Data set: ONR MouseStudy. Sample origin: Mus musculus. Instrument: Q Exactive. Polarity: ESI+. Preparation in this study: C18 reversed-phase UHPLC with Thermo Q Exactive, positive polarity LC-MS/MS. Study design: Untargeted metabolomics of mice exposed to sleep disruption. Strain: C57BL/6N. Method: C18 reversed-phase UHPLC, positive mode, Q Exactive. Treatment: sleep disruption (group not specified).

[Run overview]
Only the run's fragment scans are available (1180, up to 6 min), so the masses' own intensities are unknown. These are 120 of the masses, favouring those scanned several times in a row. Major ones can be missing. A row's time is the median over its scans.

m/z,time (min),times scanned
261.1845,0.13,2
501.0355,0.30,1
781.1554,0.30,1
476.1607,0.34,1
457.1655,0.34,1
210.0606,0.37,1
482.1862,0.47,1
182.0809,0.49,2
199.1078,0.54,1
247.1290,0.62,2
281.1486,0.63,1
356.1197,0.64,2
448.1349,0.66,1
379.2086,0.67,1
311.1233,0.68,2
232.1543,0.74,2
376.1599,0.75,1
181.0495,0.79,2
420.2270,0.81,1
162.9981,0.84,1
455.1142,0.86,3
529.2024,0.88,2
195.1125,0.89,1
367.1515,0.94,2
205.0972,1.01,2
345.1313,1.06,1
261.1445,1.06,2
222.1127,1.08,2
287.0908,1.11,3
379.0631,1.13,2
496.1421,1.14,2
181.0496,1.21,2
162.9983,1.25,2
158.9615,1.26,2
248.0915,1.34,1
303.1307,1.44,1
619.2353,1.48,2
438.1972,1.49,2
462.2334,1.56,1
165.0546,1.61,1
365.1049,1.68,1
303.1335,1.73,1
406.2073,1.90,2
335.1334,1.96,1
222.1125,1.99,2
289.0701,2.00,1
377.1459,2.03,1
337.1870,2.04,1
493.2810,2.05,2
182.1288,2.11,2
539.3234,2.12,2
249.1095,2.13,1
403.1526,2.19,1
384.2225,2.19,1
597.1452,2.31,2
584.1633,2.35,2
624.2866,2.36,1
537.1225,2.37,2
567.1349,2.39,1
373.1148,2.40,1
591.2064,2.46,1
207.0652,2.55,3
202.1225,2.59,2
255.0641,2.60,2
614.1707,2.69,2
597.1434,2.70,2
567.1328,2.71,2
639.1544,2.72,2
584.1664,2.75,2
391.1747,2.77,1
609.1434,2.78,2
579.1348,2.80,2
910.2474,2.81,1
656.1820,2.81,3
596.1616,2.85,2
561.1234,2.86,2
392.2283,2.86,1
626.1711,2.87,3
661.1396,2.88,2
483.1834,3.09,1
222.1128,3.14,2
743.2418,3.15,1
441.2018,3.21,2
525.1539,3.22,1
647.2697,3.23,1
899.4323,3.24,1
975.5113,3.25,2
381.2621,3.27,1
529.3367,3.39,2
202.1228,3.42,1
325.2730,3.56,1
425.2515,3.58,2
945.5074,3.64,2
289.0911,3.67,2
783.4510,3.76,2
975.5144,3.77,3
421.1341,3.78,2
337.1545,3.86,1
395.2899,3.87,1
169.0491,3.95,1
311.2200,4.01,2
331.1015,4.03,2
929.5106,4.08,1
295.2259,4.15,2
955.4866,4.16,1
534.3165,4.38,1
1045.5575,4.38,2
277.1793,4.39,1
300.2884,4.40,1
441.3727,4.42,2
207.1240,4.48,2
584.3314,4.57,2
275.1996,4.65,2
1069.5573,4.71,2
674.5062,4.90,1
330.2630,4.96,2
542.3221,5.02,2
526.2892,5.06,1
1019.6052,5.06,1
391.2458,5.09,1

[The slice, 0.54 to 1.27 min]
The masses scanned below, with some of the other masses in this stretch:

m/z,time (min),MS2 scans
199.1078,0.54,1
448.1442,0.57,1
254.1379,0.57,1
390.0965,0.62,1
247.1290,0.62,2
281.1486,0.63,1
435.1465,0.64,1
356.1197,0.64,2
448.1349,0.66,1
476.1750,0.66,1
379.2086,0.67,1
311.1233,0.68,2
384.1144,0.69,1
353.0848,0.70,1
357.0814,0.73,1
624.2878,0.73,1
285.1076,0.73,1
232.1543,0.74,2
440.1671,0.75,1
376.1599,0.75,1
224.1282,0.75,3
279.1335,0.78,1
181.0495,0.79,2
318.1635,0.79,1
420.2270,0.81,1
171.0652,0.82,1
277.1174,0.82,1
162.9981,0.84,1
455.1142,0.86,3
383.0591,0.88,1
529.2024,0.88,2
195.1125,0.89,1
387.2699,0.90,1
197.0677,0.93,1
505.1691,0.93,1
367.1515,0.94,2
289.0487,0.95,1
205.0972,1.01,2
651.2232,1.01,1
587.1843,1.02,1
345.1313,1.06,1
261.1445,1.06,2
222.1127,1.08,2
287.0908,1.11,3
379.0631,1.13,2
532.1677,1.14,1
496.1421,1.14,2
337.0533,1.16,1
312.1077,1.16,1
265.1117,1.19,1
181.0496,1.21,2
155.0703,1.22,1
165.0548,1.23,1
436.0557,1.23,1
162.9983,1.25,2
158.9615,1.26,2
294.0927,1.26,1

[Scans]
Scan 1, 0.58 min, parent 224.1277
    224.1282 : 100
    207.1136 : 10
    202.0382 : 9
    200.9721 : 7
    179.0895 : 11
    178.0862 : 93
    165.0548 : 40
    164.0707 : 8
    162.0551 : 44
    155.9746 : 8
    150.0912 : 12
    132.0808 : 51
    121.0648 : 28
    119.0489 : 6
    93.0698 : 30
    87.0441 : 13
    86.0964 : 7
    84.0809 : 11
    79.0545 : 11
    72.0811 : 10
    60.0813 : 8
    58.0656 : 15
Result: The ion is C12H18NO3+.
Peaks:
  58.0656 C3H8N+
  60.0813 C3H10N+
  72.0811 C4H10N+
  79.0545 C6H7+
  84.0809 C5H10N+
  86.0964 C5H12N+
  87.0441 C4H7O2+
  93.0698 C7H9+
  119.0489 C8H7O+
  121.0648 C8H9O+
  132.0808 C9H10N+ loss of C3H8O3
  150.0912 C9H12NO+ loss of C3H6O2
  162.0551 C9H8NO2+
  164.0707 C9H10NO2+ loss of C3H8O
  165.0548 C9H9O3+ loss of C3H9N
  178.0862 C10H12NO2+ loss of C2H6O
  224.1282 C12H18NO3+ precursor

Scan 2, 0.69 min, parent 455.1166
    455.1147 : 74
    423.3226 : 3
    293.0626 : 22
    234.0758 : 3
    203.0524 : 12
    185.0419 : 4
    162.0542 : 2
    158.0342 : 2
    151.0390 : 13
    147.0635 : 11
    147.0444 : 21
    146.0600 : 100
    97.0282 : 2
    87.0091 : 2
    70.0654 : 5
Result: Ion formula probably C18H24NaO12+. This ion alone may not settle the call.

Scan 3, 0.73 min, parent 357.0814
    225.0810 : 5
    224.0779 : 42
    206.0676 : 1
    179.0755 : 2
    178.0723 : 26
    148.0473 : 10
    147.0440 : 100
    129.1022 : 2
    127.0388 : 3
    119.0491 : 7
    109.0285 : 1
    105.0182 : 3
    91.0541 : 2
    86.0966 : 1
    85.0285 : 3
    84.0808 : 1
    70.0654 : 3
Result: Likely Coumaroyl + C6H9O8, O=C(C=Cc1ccc(O)cc1)OC(C(=O)O)C(O)C(O)C(O)C(=O)O (C15H16O10, [M+H]+). This ion alone may not settle the call.
Peaks:
  119.0491 C8H7O+ (*C=Cc1ccc(O)cc1)
  147.0440 C9H7O2+ coumaroyl acylium

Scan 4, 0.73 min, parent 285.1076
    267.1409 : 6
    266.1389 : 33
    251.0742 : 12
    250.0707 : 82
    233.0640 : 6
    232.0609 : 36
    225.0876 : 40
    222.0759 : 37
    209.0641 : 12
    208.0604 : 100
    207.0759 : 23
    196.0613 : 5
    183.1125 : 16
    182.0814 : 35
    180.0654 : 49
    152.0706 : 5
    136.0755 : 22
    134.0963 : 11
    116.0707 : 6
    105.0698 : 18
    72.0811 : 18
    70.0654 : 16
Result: The ion is C12H17N2O6+.
Peaks:
  70.0654 C4H8N+
  72.0811 C4H10N+
  105.0698 C8H9+
  116.0707 C5H10NO2+
  134.0963 C9H12N+
  136.0755 C8H10NO+
  152.0706 C8H10NO2+
  180.0654 C9H10NO3+
  182.0814 C9H12NO3+
  183.1125 C9H15N2O2+
  196.0613 C9H10NO4+ loss of C3H7NO2
  207.0759 C10H11N2O3+ loss of C2H6O3
  208.0604 C10H10NO4+ loss of C2H7NO2
  222.0759 C11H12NO4+ loss of CH5NO2
  225.0876 C10H13N2O4+ loss of C2H4O2
  232.0609 C12H10NO4+ loss of 2 H2O + NH3
  250.0707 C12H12NO5+ loss of H2O + NH3

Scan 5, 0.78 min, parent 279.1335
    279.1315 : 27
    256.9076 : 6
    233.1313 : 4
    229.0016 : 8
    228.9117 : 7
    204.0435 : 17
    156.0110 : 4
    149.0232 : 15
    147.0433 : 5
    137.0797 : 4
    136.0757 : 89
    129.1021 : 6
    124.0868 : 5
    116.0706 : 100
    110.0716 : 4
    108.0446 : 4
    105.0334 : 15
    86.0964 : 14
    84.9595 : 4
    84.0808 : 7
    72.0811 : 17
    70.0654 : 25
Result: Level 3: C14H18N2O4 | [M+H]+ | tyrosyl-proline or isomer | NC(Cc1ccc(O)cc1)C(=O)N1CCCC1C(=O)O.
Peaks:
  70.0654 C4H8N+
  86.0964 C5H12N+
  116.0706 C5H10NO2+
  136.0757 C8H10NO+
  147.0433 C9H7O2+
  149.0232 C8H5O3+
  279.1315 C14H19N2O4+ precursor

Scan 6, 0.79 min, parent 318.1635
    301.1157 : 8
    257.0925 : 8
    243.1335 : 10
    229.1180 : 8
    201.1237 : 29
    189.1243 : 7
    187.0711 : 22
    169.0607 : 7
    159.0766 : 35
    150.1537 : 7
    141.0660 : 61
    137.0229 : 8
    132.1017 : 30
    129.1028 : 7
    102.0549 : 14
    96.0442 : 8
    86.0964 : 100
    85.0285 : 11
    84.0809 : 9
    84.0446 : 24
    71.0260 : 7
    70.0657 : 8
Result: C13H24N3O6+; most likely C13H23N3O6 as [M+H]+. No structure assigned.
Peaks:
  70.0657 C4H8N+
  84.0446 C4H6NO+
  84.0809 C5H10N+
  85.0285 C4H5O2+
  86.0964 C5H12N+
  96.0442 C5H6NO+
  102.0549 C4H8NO2+
  129.1028 C6H13N2O+
  132.1017 C6H14NO2+
  137.0229 C7H5O3+
  141.0660 C6H9N2O2+
  159.0766 C6H11N2O3+
  169.0607 C7H9N2O3+
  187.0711 C7H11N2O4+
  189.1243 C8H17N2O3+
  201.1237 C9H17N2O3+
  229.1180 C10H17N2O4+ loss of C3H7NO2
  243.1335 C11H19N2O4+ loss of C2H5NO2
Ranked candidates for C13H23N3O6 [M+H]+:
  Glu-Gly-Ile, CCC(C)C(NC(=O)CNC(=O)C(N)CCC(=O)O)C(=O)O: 0.09
  Glu-Gly-Leu, CC(C)CC(NC(=O)CNC(=O)C(N)CCC(=O)O)C(=O)O: 0.04
  Gly-Glu-Ile, CCC(C)C(NC(=O)C(CCC(=O)O)NC(=O)CN)C(=O)O: 0.04
  Gly-Glu-Leu, CC(C)CC(NC(=O)C(CCC(=O)O)NC(=O)CN)C(=O)O: 0.03
  something else: 0.80

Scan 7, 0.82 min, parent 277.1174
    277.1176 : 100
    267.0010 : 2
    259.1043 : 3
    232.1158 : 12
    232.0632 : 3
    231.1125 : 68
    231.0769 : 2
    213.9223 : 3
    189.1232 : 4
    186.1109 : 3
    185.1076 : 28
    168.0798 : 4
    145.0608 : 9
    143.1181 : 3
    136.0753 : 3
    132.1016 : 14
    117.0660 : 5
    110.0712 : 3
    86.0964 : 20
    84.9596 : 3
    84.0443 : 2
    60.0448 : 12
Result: C14H17N2O4+; most likely C14H16N2O4 as [M+H]+. No structure assigned.
Peaks:
  60.0448 C2H6NO+
  86.0964 C5H12N+
  117.0660 C4H9N2O2+
  136.0753 C8H10NO+
  145.0608 C5H9N2O3+
  168.0798 C12H10N+
  185.1076 C12H13N2+ loss of C2H4O4
  231.1125 C13H15N2O2+ loss of CH2O2
  277.1176 C14H17N2O4+ precursor

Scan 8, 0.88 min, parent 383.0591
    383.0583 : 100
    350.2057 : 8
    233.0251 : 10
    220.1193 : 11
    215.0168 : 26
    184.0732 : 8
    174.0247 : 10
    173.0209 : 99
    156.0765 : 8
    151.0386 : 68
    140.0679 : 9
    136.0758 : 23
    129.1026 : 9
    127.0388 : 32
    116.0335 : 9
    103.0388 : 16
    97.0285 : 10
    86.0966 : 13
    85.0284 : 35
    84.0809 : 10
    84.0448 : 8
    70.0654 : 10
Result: Small ions: 156.0765 C6H10N3O2+, 136.0758 C8H10NO+, 129.1026 C6H13N2O+, 116.0335 C4H6NO3+, 103.0388 C4H7O3+, 97.0285 C5H5O2+, 86.0966 C5H12N+, 85.0284 C4H5O2+, 84.0809 C5H10N+, 84.0448 C4H6NO+, 70.0654 C4H8N+. Tentative formulas, best first: C10H16N4O10P+, score 0.36; C13H17N2NaO8P+, score 0.15.

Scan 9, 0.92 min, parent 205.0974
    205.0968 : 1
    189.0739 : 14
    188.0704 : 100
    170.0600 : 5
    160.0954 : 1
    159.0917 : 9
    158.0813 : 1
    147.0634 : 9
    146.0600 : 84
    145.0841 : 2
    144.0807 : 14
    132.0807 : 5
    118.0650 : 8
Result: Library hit: Tryptophan; C11H12N2O2; [M+H]+; NC(Cc1c[nH]c2ccccc12)C(=O)O. Could also be O=C(O)CNCc1c[nH]c2ccccc12.
Peaks:
  118.0650 C8H8N+ loss of C3H5NO2
  132.0807 C9H10N+ loss of C2H3NO2
  144.0807 C10H10N+ loss of CH3NO2
  146.0600 C9H8NO+ loss of C2H5NO
  159.0917 C10H11N2+ loss of CH2O2
  170.0600 C11H8NO+ loss of H2O + NH3
  188.0704 C11H10NO2+ loss of NH3
  205.0968 C11H13N2O2+ precursor

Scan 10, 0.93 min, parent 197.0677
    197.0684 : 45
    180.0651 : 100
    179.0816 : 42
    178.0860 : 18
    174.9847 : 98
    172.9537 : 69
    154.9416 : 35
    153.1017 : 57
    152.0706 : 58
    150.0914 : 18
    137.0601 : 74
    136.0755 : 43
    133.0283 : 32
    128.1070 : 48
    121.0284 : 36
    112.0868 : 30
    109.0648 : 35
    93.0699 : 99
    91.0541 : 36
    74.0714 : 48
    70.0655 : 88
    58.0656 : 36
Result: Small ions: 152.0706 C8H10NO2+, 93.0699 C7H9+, 91.0541 C7H7+, 70.0655 C4H8N+, 58.0656 C3H8N+.

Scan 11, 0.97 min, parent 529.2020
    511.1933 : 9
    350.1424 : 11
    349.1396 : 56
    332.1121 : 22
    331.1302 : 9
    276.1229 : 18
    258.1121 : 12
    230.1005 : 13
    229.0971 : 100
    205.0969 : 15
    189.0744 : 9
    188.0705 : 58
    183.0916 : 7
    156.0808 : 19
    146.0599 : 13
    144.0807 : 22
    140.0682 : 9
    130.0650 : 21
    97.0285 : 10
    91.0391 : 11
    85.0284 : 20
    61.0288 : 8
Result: C23H33N2O12+; most likely C23H32N2O12 as [M+H]+. No structure assigned.
Peaks:
  61.0288 C2H5O2+
  85.0284 C4H5O2+
  91.0391 C3H7O3+
  97.0285 C5H5O2+
  130.0650 C9H8N+
  144.0807 C10H10N+
  146.0599 C9H8NO+
  156.0808 C11H10N+
  183.0916 C12H11N2+
  188.0705 C11H10NO2+
  205.0969 C11H13N2O2+
  229.0971 C13H13N2O2+
  258.1121 C15H16NO3+
  276.1229 C15H18NO4+
  331.1302 C17H19N2O5+
  332.1121 C17H18NO6+
  349.1396 C17H21N2O6+
  511.1933 C23H31N2O11+ loss of H2O

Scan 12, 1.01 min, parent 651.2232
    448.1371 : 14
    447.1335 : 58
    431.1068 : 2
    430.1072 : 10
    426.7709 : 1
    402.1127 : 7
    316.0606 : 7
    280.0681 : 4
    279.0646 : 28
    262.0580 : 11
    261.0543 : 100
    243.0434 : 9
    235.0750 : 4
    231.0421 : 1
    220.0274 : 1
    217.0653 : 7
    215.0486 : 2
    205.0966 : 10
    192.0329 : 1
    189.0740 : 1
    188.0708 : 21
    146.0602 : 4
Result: No confident match or formula.

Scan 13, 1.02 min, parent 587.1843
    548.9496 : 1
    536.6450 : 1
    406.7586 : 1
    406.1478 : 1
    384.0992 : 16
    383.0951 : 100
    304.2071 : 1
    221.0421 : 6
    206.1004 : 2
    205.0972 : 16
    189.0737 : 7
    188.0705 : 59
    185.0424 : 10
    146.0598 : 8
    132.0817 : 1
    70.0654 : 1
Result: Tentative formulas, best first: C26H32N2NaO12+, score 0.25.

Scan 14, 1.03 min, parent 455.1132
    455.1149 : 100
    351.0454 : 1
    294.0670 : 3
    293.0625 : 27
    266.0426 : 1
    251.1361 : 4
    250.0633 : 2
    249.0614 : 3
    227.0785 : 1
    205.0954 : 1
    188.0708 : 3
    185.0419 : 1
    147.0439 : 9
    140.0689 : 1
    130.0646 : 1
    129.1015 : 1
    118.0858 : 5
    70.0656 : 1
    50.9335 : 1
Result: Precursor loses C6H10O5 to 293.0625. Small ions: 118.0858 C5H12NO2+.

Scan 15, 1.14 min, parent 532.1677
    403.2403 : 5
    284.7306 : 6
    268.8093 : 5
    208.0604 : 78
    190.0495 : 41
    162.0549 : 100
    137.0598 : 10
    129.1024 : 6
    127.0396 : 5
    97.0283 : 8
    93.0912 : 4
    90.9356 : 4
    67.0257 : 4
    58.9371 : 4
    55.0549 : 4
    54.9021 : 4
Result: C22H30NO14+; most likely C22H29NO14 as [M+H]+. No structure assigned. This scan alone may not settle the call.
Peaks:
  55.0549 C4H7+
  97.0283 C5H5O2+
  127.0396 C6H7O3+
  137.0598 C8H9O2+
  162.0549 C9H8NO2+
  190.0495 C10H8NO3+
  208.0604 C10H10NO4+

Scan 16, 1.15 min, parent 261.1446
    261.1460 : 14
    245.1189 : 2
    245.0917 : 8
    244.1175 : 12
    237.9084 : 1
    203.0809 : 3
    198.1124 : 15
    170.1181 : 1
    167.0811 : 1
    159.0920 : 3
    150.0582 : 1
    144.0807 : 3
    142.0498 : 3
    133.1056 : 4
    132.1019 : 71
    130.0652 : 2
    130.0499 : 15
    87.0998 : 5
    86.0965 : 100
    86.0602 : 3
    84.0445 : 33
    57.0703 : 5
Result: C11H20N2O5, seen as [M+H]+. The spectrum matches gamma-Glutamylleucine, CC(C)CC(N=C(O)CCC(N)C(=O)O)C(=O)O (MSI level 2). Stereochemistry is not determined.
Peaks:
  84.0445 C4H6NO+
  86.0602 C4H8NO+
  86.0965 C5H12N+
  130.0499 C5H8NO3+
  132.1019 C6H14NO2+
  142.0498 C6H8NO3+
  170.1181 C9H16NO2+ loss of C2H5NO3
  198.1124 C10H16NO3+ loss of CH5NO2
  244.1175 C11H18NO5+ loss of NH3
  261.1460 C11H21N2O5+ precursor

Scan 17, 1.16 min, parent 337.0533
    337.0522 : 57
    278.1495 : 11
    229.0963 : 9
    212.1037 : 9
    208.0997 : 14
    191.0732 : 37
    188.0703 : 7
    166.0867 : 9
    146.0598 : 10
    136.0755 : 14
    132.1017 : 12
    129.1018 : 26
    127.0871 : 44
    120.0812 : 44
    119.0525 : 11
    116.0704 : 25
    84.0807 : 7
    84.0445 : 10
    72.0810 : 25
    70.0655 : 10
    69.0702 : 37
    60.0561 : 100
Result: Small ions: 127.0871 C6H11N2O+, 120.0812 C8H10N+, 116.0704 C5H10NO2+, 84.0807 C5H10N+, 84.0445 C4H6NO+, 72.0810 C4H10N+, 70.0655 C4H8N+, 69.0702 C5H9+. Tentative formulas, best first: C15H18BrN2O2+, score 0.43.

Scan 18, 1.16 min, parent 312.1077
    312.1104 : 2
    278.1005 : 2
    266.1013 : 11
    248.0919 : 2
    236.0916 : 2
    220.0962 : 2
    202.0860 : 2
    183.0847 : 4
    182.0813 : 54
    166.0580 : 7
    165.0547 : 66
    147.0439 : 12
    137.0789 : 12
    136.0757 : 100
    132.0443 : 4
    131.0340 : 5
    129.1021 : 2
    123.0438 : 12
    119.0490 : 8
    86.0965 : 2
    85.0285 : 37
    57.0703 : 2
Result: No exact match. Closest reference: Glutamyltyrosine, NC(CCC(O)=NC(Cc1ccc(O)cc1)C(=O)O)C(=O)O ([M+H]+ 311.1238), shifted by +0.9840 (+O -HN). Likely C14H17NO7, observed as [M+H]+. Likely change: NH replaced by O (such as amide to acid). Treat the relationship as a lead only.
Peaks:
  85.0285 C4H5O2+
  119.0490 C8H7O+
  123.0438 C7H7O2+
  131.0340 C5H7O4+
  136.0757 C8H10NO+
  147.0439 C9H7O2+
  165.0547 C9H9O3+
  182.0813 C9H12NO3+
  202.0860 C12H12NO2+
  248.0919 C13H14NO4+ loss of CH2O2 + H2O
  312.1104 C14H18NO7+ precursor

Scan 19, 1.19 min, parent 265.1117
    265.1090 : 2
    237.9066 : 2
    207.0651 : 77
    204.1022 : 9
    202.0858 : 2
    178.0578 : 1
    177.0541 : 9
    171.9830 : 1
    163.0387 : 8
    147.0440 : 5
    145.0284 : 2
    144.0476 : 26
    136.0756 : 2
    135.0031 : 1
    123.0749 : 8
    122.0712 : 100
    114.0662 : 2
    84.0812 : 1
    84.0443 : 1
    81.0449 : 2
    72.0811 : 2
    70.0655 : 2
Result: The ion is C12H17N4OS+. Likely class: Diazines.
Peaks:
  122.0712 C6H8N3+
  144.0476 C6H10NOS+
  265.1090 C12H17N4OS+ precursor

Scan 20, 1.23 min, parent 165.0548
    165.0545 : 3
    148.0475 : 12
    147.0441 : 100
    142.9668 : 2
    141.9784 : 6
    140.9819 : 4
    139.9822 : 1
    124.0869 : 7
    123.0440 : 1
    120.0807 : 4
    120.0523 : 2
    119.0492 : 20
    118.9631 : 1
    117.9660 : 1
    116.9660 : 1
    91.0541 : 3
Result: The ion is C9H9O3+.
Peaks:
  119.0492 C8H7O+ loss of CH2O2
  147.0441 C9H7O2+ loss of H2O
  165.0545 C9H9O3+ precursor

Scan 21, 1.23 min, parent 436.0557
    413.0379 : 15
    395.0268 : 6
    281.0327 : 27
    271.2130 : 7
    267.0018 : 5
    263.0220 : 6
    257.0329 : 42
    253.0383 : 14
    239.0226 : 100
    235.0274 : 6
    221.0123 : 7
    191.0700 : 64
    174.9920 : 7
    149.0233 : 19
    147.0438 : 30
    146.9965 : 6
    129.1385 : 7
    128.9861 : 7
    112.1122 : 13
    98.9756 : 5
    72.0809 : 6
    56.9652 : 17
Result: Reads as metal adduct ion.

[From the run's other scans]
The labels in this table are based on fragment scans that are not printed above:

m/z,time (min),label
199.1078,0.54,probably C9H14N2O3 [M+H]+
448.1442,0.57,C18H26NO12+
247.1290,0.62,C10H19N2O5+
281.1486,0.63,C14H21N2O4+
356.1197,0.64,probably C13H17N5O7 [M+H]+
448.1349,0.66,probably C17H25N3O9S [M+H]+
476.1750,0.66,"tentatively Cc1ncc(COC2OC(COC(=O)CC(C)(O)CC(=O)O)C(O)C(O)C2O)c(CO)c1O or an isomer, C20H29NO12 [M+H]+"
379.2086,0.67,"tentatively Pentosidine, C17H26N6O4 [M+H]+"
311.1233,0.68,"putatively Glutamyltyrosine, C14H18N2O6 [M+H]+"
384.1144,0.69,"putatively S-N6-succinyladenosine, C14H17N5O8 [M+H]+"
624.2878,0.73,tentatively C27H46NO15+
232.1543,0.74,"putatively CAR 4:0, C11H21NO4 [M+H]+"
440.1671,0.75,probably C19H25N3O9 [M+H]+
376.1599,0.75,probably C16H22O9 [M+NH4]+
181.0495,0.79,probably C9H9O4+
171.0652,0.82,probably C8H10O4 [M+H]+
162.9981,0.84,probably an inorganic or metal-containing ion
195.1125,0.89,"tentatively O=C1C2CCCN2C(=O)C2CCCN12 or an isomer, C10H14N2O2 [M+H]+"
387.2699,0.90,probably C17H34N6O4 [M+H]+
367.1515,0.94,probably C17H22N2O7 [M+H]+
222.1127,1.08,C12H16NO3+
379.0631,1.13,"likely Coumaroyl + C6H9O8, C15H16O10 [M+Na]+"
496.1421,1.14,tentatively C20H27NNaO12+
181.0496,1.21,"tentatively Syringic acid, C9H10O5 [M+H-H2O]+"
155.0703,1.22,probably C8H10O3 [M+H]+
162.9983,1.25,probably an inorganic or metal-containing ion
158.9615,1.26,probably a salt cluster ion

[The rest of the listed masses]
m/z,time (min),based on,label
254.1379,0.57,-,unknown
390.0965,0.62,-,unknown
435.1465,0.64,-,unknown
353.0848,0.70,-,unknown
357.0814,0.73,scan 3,"likely Coumaroyl + C6H9O8, C15H16O10 [M+H]+"
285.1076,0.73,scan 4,C12H17N2O6+
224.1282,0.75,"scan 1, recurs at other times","C12H18NO3+ (perhaps background, or a peak's tail)"
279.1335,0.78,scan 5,"tentatively tyrosyl-proline or an isomer, C14H18N2O4 [M+H]+"
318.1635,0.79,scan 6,probably C13H23N3O6 [M+H]+
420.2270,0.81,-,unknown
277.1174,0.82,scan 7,probably C14H16N2O4 [M+H]+
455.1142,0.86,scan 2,tentatively C18H24NaO12+
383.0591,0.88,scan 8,unknown
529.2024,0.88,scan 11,probably C23H32N2O12 [M+H]+
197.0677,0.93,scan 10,unknown
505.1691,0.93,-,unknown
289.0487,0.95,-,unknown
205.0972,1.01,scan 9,"putatively Tryptophan or an isomer, C11H12N2O2 [M+H]+"
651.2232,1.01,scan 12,unknown
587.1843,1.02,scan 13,unknown
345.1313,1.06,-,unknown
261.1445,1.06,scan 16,"putatively gamma-Glutamylleucine or an isomer, C11H20N2O5 [M+H]+"
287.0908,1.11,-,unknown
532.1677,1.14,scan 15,probably C22H29NO14 [M+H]+
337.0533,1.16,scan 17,unknown
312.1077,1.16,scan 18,probably C14H17NO7 [M+H]+
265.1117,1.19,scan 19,C12H17N4OS+
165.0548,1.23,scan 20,C9H9O3+
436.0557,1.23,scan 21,probably a metal adduct ion
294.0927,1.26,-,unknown